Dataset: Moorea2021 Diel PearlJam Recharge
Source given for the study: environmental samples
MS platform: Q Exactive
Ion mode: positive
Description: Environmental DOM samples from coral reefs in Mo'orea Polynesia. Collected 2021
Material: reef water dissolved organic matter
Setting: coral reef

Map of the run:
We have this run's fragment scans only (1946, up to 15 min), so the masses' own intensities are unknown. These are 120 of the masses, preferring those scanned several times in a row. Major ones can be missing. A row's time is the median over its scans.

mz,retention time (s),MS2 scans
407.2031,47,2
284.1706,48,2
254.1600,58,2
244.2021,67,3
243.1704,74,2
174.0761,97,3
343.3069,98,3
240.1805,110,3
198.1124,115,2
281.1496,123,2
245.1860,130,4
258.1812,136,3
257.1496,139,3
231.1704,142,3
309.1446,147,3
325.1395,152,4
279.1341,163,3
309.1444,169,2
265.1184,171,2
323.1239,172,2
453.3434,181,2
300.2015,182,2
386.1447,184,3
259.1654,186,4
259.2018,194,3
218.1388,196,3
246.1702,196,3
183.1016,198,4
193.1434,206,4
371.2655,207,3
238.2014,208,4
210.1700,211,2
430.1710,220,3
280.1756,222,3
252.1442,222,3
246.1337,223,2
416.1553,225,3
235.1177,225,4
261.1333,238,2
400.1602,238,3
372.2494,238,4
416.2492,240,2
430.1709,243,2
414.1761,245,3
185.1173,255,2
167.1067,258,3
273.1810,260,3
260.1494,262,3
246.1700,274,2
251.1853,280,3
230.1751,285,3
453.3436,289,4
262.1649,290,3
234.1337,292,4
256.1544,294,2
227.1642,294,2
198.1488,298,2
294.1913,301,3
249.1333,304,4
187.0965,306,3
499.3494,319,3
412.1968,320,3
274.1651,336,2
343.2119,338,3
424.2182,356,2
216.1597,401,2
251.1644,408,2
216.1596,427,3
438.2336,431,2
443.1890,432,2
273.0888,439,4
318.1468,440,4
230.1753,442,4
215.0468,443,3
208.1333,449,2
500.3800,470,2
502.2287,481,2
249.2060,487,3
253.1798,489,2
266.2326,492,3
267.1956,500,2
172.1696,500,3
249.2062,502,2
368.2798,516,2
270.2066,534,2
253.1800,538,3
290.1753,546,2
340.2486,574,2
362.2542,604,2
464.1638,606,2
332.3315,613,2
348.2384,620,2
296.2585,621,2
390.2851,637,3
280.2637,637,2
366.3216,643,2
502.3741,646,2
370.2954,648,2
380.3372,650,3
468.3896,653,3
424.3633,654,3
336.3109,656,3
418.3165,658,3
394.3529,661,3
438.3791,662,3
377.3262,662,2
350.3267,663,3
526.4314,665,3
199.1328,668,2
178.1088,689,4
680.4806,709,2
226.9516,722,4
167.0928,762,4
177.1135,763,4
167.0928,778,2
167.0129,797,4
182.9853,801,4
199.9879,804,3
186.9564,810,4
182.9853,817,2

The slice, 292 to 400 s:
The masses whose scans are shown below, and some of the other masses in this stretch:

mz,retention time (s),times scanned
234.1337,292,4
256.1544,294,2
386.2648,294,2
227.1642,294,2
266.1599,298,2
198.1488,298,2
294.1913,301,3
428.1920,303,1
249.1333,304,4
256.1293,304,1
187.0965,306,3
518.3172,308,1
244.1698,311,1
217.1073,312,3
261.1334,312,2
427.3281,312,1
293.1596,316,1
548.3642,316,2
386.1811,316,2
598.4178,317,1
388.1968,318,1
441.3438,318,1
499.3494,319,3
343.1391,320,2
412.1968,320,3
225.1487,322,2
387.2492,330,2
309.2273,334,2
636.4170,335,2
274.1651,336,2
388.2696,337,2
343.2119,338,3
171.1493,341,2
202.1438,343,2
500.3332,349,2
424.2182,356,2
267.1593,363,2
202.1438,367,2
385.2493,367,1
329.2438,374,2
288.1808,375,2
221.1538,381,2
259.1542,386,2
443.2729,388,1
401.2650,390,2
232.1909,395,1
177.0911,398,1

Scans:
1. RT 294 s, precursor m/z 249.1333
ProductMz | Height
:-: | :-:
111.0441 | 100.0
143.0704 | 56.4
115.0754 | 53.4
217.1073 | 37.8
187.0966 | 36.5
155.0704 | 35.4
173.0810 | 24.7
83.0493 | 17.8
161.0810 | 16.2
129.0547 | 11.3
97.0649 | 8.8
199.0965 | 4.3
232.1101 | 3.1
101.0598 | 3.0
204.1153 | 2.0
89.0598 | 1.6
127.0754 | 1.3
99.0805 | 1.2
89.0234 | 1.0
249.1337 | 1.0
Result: Ion formula C11H21O6+; adduct and structure open. Confidence 1.00.
Assigned peaks:
- m/z 83.0493 C5H7O+
- m/z 97.0649 C6H9O+
- m/z 111.0441 C6H7O2+
- m/z 115.0754 C6H11O2+
- m/z 129.0547 C6H9O3+
- m/z 143.0704 C7H11O3+
- m/z 155.0704 C8H11O3+
- m/z 161.0810 C7H13O4+ (loss of C4H8O2)
- m/z 173.0810 C8H13O4+ (loss of C3H8O2)
- m/z 187.0966 C9H15O4+ (loss of C2H6O2)
- m/z 199.0965 C10H15O4+
- m/z 217.1073 C10H17O5+ (loss of CH4O)
- m/z 249.1337 C11H21O6+ (precursor)

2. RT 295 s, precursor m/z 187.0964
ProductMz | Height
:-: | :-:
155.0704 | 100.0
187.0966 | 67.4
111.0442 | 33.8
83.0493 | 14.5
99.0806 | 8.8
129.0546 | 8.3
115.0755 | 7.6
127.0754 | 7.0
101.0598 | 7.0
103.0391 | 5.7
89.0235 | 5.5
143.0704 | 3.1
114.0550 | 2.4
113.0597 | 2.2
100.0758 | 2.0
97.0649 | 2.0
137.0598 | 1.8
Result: Ion formula C9H15O4+; adduct and structure open. Confidence 0.99.
Assigned peaks:
- m/z 83.0493 C5H7O+
- m/z 89.0235 C3H5O3+ (loss of C6H10O)
- m/z 99.0806 C6H11O+ (loss of C3H4O3)
- m/z 101.0598 C5H9O2+ (loss of C4H6O2)
- m/z 103.0391 C4H7O3+ (loss of C5H8O)
- m/z 111.0442 C6H7O2+ (loss of C3H8O2)
- m/z 115.0755 C6H11O2+ (loss of C3H4O2)
- m/z 127.0754 C7H11O2+ (loss of C2H4O2)
- m/z 129.0546 C6H9O3+ (loss of C3H6O)
- m/z 155.0704 C8H11O3+ (loss of CH4O)
- m/z 187.0966 C9H15O4+ (precursor)

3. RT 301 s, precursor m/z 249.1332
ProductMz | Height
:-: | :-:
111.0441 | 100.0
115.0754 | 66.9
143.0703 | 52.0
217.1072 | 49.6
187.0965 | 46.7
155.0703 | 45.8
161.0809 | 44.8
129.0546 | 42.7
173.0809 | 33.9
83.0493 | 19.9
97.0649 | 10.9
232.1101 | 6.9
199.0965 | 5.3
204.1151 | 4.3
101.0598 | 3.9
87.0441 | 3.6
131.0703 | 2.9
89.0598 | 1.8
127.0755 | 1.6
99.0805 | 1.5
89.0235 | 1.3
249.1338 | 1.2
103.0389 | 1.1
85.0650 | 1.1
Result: Likely formula C11H20O6 ([M+H]+, ion C11H21O6+). Confidence 0.99.
Candidates for C11H20O6 [M+H]+, with the chance of each:
- 6-O-[2-(2-hydroxyethoxy)ethyl] 1-O-methyl hexanedioate, COC(=O)CCCCC(=O)OCCOCCO (in silico) (0.13)
- O=C(O)CCCCCC(=O)OCCOCCO (in silico) (0.04)
- not listed (0.83)
Assigned peaks:
- m/z 83.0493 C5H7O+
- m/z 97.0649 C6H9O+
- m/z 111.0441 C6H7O2+
- m/z 115.0754 C6H11O2+
- m/z 129.0546 C6H9O3+
- m/z 143.0703 C7H11O3+
- m/z 155.0703 C8H11O3+
- m/z 161.0809 C7H13O4+ (loss of C4H8O2)
- m/z 173.0809 C8H13O4+ (loss of C3H8O2)
- m/z 187.0965 C9H15O4+ (loss of C2H6O2)
- m/z 199.0965 C10H15O4+
- m/z 217.1072 C10H17O5+ (loss of CH4O)
- m/z 249.1338 C11H21O6+ (precursor)

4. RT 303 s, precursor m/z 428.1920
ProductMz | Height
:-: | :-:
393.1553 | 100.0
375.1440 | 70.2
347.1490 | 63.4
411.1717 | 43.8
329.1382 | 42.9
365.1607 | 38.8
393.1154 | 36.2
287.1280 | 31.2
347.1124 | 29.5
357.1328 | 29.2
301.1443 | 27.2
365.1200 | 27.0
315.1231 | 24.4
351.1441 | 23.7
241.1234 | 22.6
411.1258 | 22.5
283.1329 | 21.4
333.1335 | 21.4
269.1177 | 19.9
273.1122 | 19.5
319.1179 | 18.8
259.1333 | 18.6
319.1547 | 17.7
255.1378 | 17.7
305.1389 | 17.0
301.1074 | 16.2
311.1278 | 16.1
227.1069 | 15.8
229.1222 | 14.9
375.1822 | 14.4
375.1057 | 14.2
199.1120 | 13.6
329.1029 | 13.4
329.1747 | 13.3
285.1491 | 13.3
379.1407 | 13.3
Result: Likely formula C20H26O9 ([M+NH4]+, ion C20H30NO9+). Confidence 0.97.
Assigned peaks:
- m/z 199.1120 C14H15O+
- m/z 227.1069 C15H15O2+
- m/z 229.1222 C15H17O2+
- m/z 255.1378 C17H19O2+
- m/z 259.1333 C16H19O3+
- m/z 269.1177 C17H17O3+
- m/z 283.1329 C18H19O3+
- m/z 285.1491 C18H21O3+
- m/z 287.1280 C17H19O4+
- m/z 301.1074 C17H17O5+
- m/z 301.1443 C18H21O4+
- m/z 305.1389 C17H21O5+
- m/z 311.1278 C19H19O4+
- m/z 315.1231 C18H19O5+
- m/z 319.1179 C17H19O6+
- m/z 319.1547 C18H23O5+
- m/z 329.1029 C18H17O6+
- m/z 329.1382 C19H21O5+
- m/z 333.1335 C18H21O6+
- m/z 347.1124 C18H19O7+
- m/z 347.1490 C19H23O6+
- m/z 351.1441 C18H23O7+ (loss of C2H7NO2)
- m/z 357.1328 C20H21O6+
- m/z 365.1607 C19H25O7+ (loss of CH5NO2)
- m/z 375.1440 C20H23O7+ (loss of 2 H2O + NH3)
- m/z 393.1553 C20H25O8+ (loss of H2O + NH3)

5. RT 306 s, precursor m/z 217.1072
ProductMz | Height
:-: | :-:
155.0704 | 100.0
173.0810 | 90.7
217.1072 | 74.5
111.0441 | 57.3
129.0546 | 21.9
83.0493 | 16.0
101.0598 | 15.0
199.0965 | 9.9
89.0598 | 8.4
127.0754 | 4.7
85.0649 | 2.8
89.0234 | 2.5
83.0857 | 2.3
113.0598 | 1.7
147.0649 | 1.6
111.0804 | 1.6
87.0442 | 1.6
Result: Ion formula C10H17O5+; adduct and structure open. May be an in-source fragment. Confidence 0.99.
Assigned peaks:
- m/z 83.0493 C5H7O+
- m/z 89.0598 C4H9O2+
- m/z 101.0598 C5H9O2+
- m/z 111.0441 C6H7O2+
- m/z 127.0754 C7H11O2+ (loss of C3H6O3)
- m/z 129.0546 C6H9O3+ (loss of C4H8O2)
- m/z 155.0704 C8H11O3+ (loss of C2H6O2)
- m/z 173.0810 C8H13O4+ (loss of C2H4O)
- m/z 199.0965 C10H15O4+ (loss of H2O)
- m/z 217.1072 C10H17O5+ (precursor)

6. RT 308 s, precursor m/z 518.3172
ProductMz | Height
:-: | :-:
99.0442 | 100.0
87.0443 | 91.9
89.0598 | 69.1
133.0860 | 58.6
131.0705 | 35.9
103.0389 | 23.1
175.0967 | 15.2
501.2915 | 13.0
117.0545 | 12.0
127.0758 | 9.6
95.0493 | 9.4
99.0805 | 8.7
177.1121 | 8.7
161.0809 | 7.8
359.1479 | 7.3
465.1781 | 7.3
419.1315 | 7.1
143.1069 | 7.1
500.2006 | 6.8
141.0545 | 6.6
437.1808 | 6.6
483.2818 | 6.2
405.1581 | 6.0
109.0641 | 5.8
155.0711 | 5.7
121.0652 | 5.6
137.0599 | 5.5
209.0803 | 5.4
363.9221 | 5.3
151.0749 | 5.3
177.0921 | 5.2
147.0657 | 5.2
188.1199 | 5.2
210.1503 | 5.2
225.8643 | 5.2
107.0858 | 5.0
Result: Likely formula C22H44O12 ([M+NH4]+, ion C22H48NO12+). Confidence 0.95.
Candidates for C22H44O12 [M+NH4]+, with the chance of each:
- COC(=O)CCOCCOCCOCCOCCOCCOCCOCCOCCOCCO (0.47)
- COCCOCCOCCOCCOCCOCCOCCOCCOCCOCCC(=O)O (0.04)
- not listed (0.49)
Assigned peaks:
- m/z 87.0443 C4H7O2+
- m/z 89.0598 C4H9O2+
- m/z 95.0493 C6H7O+
- m/z 99.0442 C5H7O2+
- m/z 99.0805 C6H11O+
- m/z 103.0389 C4H7O3+
- m/z 107.0858 C8H11+
- m/z 109.0641 C7H9O+
- m/z 117.0545 C5H9O3+
- m/z 121.0652 C8H9O+
- m/z 127.0758 C7H11O2+
- m/z 131.0705 C6H11O3+
- m/z 133.0860 C6H13O3+
- m/z 137.0599 C8H9O2+
- m/z 141.0545 C7H9O3+
- m/z 143.1069 C8H15O2+
- m/z 147.0657 C6H11O4+
- m/z 151.0749 C9H11O2+
- m/z 155.0711 C8H11O3+
- m/z 161.0809 C7H13O4+
- m/z 175.0967 C8H15O4+
- m/z 177.0921 C11H13O2+
- m/z 177.1121 C8H17O4+
- m/z 209.0803 C11H13O4+
- m/z 483.2818 C22H43O11+ (loss of H2O + NH3)
- m/z 501.2915 C22H45O12+ (loss of NH3)

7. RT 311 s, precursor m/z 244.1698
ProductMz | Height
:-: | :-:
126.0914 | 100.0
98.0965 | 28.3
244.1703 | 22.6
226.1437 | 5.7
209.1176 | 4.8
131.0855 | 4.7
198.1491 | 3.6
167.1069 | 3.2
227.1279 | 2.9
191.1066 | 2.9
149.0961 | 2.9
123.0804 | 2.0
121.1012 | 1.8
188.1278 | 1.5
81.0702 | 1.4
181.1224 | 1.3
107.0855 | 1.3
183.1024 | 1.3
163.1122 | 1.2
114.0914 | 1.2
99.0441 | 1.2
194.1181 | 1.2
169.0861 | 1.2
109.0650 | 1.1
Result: Ion formula C16H22NO+; adduct and structure open. Confidence 0.98.
Assigned peaks:
- m/z 98.0965 C6H12N+
- m/z 126.0914 C7H12NO+
- m/z 131.0855 C10H11+
- m/z 244.1703 C16H22NO+ (precursor)

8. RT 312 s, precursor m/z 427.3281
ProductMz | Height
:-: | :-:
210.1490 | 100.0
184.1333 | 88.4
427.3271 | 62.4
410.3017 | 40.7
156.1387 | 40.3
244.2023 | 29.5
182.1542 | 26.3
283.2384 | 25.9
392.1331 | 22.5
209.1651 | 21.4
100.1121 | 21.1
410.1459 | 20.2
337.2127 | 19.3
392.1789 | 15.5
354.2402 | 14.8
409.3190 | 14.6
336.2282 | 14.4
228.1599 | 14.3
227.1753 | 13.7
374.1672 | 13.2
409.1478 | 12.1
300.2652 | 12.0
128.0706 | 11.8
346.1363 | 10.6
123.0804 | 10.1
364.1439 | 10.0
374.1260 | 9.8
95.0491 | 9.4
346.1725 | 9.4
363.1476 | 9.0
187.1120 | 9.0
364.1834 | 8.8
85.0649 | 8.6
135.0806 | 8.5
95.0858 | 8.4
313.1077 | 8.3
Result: Likely formula C22H42N4O4 ([M+H]+, ion C22H43N4O4+). Confidence 0.95.
Assigned peaks:
- m/z 85.0649 C5H9O+
- m/z 95.0491 C6H7O+
- m/z 95.0858 C7H11+
- m/z 100.1121 C6H14N+
- m/z 123.0804 C8H11O+
- m/z 128.0706 C6H10NO2+
- m/z 135.0806 C9H11O+
- m/z 156.1387 C9H18NO+
- m/z 182.1542 C11H20NO+
- m/z 184.1333 C10H18NO2+
- m/z 187.1120 C13H15O+
- m/z 209.1651 C12H21N2O+
- m/z 210.1490 C12H20NO2+
- m/z 227.1753 C12H23N2O2+
- m/z 228.1599 C12H22NO3+
- m/z 244.2023 C12H26N3O2+
- m/z 283.2384 C16H31N2O2+
- m/z 300.2652 C16H34N3O2+
- m/z 410.3017 C22H40N3O4+ (loss of NH3)
- m/z 427.3271 C22H43N4O4+ (precursor)

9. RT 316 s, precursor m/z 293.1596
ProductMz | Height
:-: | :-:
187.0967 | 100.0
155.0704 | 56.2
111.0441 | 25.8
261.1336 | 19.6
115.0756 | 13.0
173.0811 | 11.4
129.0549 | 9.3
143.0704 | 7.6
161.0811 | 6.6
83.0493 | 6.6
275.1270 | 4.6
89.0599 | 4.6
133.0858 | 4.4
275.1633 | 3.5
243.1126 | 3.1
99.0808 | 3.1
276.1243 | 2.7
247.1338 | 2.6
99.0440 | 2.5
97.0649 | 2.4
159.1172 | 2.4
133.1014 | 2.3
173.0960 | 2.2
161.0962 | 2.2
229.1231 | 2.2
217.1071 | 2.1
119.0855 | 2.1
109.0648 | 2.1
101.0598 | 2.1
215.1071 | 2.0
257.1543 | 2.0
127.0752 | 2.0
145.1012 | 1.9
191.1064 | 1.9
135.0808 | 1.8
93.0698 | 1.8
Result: Likely formula C13H24O7 ([M+H]+, ion C13H25O7+). Confidence 1.00.
Assigned peaks:
- m/z 83.0493 C5H7O+
- m/z 89.0599 C4H9O2+
- m/z 111.0441 C6H7O2+
- m/z 115.0756 C6H11O2+
- m/z 129.0549 C6H9O3+
- m/z 133.0858 C6H13O3+
- m/z 143.0704 C7H11O3+
- m/z 155.0704 C8H11O3+
- m/z 161.0811 C7H13O4+
- m/z 173.0811 C8H13O4+
- m/z 187.0967 C9H15O4+
- m/z 261.1336 C12H21O6+ (loss of CH4O)

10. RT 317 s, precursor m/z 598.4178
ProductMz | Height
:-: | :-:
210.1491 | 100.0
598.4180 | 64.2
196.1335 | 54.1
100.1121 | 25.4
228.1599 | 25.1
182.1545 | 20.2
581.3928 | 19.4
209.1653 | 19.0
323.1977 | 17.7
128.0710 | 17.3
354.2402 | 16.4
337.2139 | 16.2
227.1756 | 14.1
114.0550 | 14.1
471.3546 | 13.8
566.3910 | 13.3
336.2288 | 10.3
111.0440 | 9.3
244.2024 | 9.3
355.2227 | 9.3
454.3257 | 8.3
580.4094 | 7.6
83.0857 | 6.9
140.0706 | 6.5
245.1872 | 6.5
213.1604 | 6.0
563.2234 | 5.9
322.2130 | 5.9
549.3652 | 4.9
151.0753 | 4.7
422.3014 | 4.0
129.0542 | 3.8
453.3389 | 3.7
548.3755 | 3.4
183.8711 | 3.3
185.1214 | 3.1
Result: Likely formula C30H55N5O7 ([M+H]+, ion C30H56N5O7+). Confidence 0.96.
Assigned peaks:
- m/z 83.0857 C6H11+
- m/z 100.1121 C6H14N+
- m/z 111.0440 C6H7O2+
- m/z 114.0550 C5H8NO2+
- m/z 128.0710 C6H10NO2+
- m/z 140.0706 C7H10NO2+
- m/z 151.0753 C9H11O2+
- m/z 182.1545 C11H20NO+
- m/z 196.1335 C11H18NO2+
- m/z 209.1653 C12H21N2O+
- m/z 210.1491 C12H20NO2+
- m/z 213.1604 C11H21N2O2+
- m/z 227.1756 C12H23N2O2+
- m/z 228.1599 C12H22NO3+
- m/z 244.2024 C12H26N3O2+
- m/z 245.1872 C12H25N2O3+
- m/z 322.2130 C17H28N3O3+
- m/z 323.1977 C17H27N2O4+
- m/z 336.2288 C18H30N3O3+
- m/z 354.2402 C20H34O5+•
- m/z 355.2227 C18H31N2O5+
- m/z 422.3014 C23H40N3O4+
- m/z 471.3546 C24H47N4O5+
- m/z 549.3652 C29H49N4O6+
- m/z 566.3910 C29H52N5O6+ (loss of CH4O)
- m/z 581.3928 C30H53N4O7+ (loss of NH3)
- m/z 598.4180 C30H56N5O7+ (precursor)

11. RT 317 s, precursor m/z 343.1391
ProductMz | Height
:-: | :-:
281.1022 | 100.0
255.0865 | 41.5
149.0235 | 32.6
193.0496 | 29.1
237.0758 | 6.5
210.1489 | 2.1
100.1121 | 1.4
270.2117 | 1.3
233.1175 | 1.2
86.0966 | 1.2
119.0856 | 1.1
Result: Likely formula C16H22O8 ([M+H]+, ion C16H23O8+). Confidence 0.99.
Candidates for C16H22O8 [M+H]+, with the chance of each:
- bis[2-(2-hydroxyethoxy)ethyl] benzene-1,3-dicarboxylate, O=C(OCCOCCO)c1cccc(C(=O)OCCOCCO)c1 (0.11)
- bis[2-(2-hydroxyethoxy)ethyl] benzene-1,4-dicarboxylate, O=C(OCCOCCO)c1ccc(C(=O)OCCOCCO)cc1 (0.10)
- not listed (0.79)
Assigned peaks:
- m/z 149.0235 C8H5O3+
- m/z 193.0496 C10H9O4+
- m/z 237.0758 C12H13O5+
- m/z 255.0865 C12H15O6+ (loss of C4H8O2)
- m/z 281.1022 C14H17O6+ (loss of C2H6O2)

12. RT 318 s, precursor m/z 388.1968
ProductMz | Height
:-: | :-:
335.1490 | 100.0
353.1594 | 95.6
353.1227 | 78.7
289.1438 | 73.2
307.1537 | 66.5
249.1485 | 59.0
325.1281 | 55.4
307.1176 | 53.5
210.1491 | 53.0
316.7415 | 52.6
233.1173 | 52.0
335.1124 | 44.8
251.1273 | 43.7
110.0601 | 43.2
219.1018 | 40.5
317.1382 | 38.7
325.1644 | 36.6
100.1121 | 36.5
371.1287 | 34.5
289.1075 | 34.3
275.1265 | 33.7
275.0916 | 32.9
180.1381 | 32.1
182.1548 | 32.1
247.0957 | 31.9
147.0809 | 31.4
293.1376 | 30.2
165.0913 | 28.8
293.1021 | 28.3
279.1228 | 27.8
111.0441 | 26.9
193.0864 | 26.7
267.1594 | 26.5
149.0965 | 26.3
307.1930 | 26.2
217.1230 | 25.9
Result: Ion formula C18H30NO8+; adduct and structure open. Confidence 0.99.
Assigned peaks:
- m/z 111.0441 C6H7O2+
- m/z 147.0809 C10H11O+
- m/z 149.0965 C10H13O+
- m/z 165.0913 C10H13O2+
- m/z 180.1381 C11H18NO+
- m/z 182.1548 C11H20NO+
- m/z 193.0864 C11H13O3+
- m/z 210.1491 C12H20NO2+
- m/z 249.1485 C15H21O3+
- m/z 251.1273 C14H19O4+
- m/z 267.1594 C15H23O4+
- m/z 275.0916 C15H15O5+
- m/z 279.1228 C15H19O5+
- m/z 289.1075 C16H17O5+
- m/z 289.1438 C17H21O4+
- m/z 293.1021 C15H17O6+
- m/z 307.1176 C16H19O6+
- m/z 307.1537 C17H23O5+
- m/z 317.1382 C18H21O5+
- m/z 325.1281 C16H21O7+
- m/z 325.1644 C17H25O6+ (loss of CH5NO2)
- m/z 335.1490 C18H23O6+ (loss of 2 H2O + NH3)
- m/z 353.1594 C18H25O7+ (loss of H2O + NH3)

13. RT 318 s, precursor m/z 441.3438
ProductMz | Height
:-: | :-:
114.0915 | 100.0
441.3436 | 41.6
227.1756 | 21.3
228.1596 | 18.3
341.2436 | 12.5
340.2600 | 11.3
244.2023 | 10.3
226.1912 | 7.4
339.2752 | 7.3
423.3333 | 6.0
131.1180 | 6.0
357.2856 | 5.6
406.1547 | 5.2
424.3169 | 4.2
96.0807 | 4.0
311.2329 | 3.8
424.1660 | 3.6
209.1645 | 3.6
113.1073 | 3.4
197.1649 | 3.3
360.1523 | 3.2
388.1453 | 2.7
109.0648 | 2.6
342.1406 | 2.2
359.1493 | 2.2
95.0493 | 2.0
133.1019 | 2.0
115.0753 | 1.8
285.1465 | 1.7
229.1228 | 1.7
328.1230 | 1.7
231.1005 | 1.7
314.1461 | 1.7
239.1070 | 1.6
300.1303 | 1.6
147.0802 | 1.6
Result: Tentative composition C23H45N4O4+. Confidence 0.68.
Assigned peaks:
- m/z 114.0915 C6H12NO+
- m/z 131.1180 C6H15N2O+
- m/z 226.1912 C12H24N3O+
- m/z 227.1756 C12H23N2O2+
- m/z 228.1596 C12H22NO3+
- m/z 244.2023 C12H26N3O2+
- m/z 339.2752 C18H35N4O2+
- m/z 340.2600 C18H34N3O3+
- m/z 341.2436 C18H33N2O4+
- m/z 357.2856 C18H37N4O3+ (loss of C5H8O)
- m/z 423.3333 C23H43N4O3+ (loss of H2O)
- m/z 424.3169 C23H42N3O4+ (loss of NH3)
- m/z 441.3436 C23H45N4O4+ (precursor)

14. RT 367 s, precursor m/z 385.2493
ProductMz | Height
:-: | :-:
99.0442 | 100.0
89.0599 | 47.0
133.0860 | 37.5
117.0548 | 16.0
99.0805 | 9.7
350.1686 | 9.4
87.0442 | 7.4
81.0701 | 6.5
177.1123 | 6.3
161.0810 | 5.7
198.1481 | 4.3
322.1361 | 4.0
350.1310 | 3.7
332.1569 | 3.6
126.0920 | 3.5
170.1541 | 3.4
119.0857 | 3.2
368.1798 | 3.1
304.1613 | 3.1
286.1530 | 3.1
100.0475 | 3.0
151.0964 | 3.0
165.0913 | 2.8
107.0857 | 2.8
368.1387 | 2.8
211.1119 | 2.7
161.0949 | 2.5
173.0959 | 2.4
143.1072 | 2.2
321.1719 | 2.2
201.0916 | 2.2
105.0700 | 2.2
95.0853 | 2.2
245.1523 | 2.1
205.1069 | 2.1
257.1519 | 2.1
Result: Small ions: 161.0810 C7H13O4+, 133.0860 C6H13O3+, 117.0548 C5H9O3+, 99.0805 C6H11O+, 99.0442 C5H7O2+, 89.0599 C4H9O2+, 87.0442 C4H7O2+, 81.0701 C6H9+. Commonly read as 133.0860 (polyethylene glycol unit), 89.0599 (polyethylene glycol unit), though other structures fit.

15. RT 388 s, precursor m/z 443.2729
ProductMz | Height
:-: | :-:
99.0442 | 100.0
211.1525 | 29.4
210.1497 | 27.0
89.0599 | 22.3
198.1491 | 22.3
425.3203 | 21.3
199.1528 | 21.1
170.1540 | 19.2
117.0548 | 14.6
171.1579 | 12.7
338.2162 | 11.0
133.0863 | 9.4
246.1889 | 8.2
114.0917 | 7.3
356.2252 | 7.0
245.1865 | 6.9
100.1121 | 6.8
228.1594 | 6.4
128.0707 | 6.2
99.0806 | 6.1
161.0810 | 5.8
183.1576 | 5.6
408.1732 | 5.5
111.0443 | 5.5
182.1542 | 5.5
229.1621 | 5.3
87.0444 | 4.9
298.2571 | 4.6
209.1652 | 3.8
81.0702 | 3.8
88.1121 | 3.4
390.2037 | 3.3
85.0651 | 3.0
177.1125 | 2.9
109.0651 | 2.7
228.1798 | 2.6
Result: Small ions: 170.1540 C10H20NO+, 161.0810 C7H13O4+, 133.0863 C6H13O3+, 128.0707 C6H10NO2+, 117.0548 C5H9O3+, 114.0917 C6H12NO+, 111.0443 C6H7O2+, 100.1121 C6H14N+, 99.0806 C6H11O+, 99.0442 C5H7O2+, 89.0599 C4H9O2+. Commonly read as 89.0599 (polyethylene glycol unit), though other structures fit.

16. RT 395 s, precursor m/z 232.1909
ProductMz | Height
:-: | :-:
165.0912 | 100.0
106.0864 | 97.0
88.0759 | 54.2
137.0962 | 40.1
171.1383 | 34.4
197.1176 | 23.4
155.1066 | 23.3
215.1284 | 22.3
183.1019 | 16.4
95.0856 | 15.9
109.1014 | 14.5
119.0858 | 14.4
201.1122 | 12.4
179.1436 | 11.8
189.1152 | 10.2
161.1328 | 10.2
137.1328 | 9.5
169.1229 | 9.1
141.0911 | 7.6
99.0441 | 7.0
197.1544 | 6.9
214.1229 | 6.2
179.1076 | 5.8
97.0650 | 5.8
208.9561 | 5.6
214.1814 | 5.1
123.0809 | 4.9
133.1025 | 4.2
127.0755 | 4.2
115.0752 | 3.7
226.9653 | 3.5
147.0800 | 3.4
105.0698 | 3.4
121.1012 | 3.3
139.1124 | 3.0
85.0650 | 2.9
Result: Ion formula C12H26NO3+; adduct and structure open. Confidence 1.00. Likely class: Fatty Acyls.
Assigned peaks:
- m/z 88.0759 C4H10NO+
- m/z 95.0856 C7H11+
- m/z 97.0650 C6H9O+
- m/z 99.0441 C5H7O2+
- m/z 106.0864 C4H12NO2+
- m/z 109.1014 C8H13+
- m/z 119.0858 C9H11+
- m/z 123.0809 C8H11O+
- m/z 127.0755 C7H11O2+
- m/z 137.0962 C9H13O+
- m/z 137.1328 C10H17+
- m/z 155.1066 C9H15O2+
- m/z 161.1328 C12H17+
- m/z 169.1229 C10H17O2+
- m/z 171.1383 C10H19O2+ (loss of C2H7NO)
- m/z 179.1436 C12H19O+ (loss of 2 H2O + NH3)
- m/z 197.1544 C12H21O2+ (loss of H2O + NH3)

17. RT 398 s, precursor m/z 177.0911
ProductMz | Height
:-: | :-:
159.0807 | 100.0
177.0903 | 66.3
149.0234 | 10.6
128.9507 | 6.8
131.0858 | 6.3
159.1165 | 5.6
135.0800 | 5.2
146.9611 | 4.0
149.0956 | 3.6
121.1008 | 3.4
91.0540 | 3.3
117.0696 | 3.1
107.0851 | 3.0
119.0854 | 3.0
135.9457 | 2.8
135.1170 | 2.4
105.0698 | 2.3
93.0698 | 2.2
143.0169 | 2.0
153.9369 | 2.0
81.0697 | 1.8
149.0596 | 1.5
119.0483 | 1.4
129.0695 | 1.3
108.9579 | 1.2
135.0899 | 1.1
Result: Likely formula C11H12O2 ([M+H]+, ion C11H13O2+). Confidence 0.74.
Assigned peaks:
- m/z 131.0858 C10H11+ (loss of CH2O2)
- m/z 135.0800 C9H11O+ (loss of C2H2O)
- m/z 159.0807 C11H11O+ (loss of H2O)
- m/z 177.0903 C11H13O2+ (precursor)

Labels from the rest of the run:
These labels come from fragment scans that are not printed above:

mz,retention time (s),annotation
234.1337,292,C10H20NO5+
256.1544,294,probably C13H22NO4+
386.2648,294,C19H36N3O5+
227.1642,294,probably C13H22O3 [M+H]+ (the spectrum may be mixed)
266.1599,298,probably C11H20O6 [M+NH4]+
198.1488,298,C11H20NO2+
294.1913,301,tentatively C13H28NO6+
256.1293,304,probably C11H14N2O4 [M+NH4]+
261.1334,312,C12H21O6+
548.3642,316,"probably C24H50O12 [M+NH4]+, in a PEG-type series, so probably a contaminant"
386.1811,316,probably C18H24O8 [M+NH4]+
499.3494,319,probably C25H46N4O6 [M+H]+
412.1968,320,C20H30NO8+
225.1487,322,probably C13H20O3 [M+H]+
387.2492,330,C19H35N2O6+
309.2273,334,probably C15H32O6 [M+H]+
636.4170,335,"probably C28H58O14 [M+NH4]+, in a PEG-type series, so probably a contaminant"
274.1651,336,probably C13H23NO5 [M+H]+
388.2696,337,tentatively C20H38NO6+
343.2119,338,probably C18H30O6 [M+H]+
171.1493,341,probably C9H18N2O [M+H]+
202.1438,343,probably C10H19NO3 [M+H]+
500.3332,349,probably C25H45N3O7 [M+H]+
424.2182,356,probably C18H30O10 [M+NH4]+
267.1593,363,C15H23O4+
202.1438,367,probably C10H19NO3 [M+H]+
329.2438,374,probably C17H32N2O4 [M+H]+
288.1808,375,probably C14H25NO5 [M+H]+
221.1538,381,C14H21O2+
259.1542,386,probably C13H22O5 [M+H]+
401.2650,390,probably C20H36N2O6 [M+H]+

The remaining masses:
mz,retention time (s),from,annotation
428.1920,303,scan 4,probably C20H26O9 [M+NH4]+
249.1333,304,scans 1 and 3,probably C11H20O6 [M+H]+
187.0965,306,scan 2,C9H15O4+
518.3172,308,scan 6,"probably C22H44O12 [M+NH4]+, in a PEG-type series, so probably a contaminant"
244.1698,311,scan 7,C16H22NO+
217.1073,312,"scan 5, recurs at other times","C10H17O5+ (perhaps background, or a peak's tail)"
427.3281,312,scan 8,probably C22H42N4O4 [M+H]+
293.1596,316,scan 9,probably C13H24O7 [M+H]+
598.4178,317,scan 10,probably C30H55N5O7 [M+H]+
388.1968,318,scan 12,C18H30NO8+
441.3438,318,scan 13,tentatively C23H45N4O4+
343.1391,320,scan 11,probably C16H22O8 [M+H]+
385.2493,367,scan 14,no label
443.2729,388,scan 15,no label
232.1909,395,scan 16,C12H26NO3+
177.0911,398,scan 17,probably C11H12O2 [M+H]+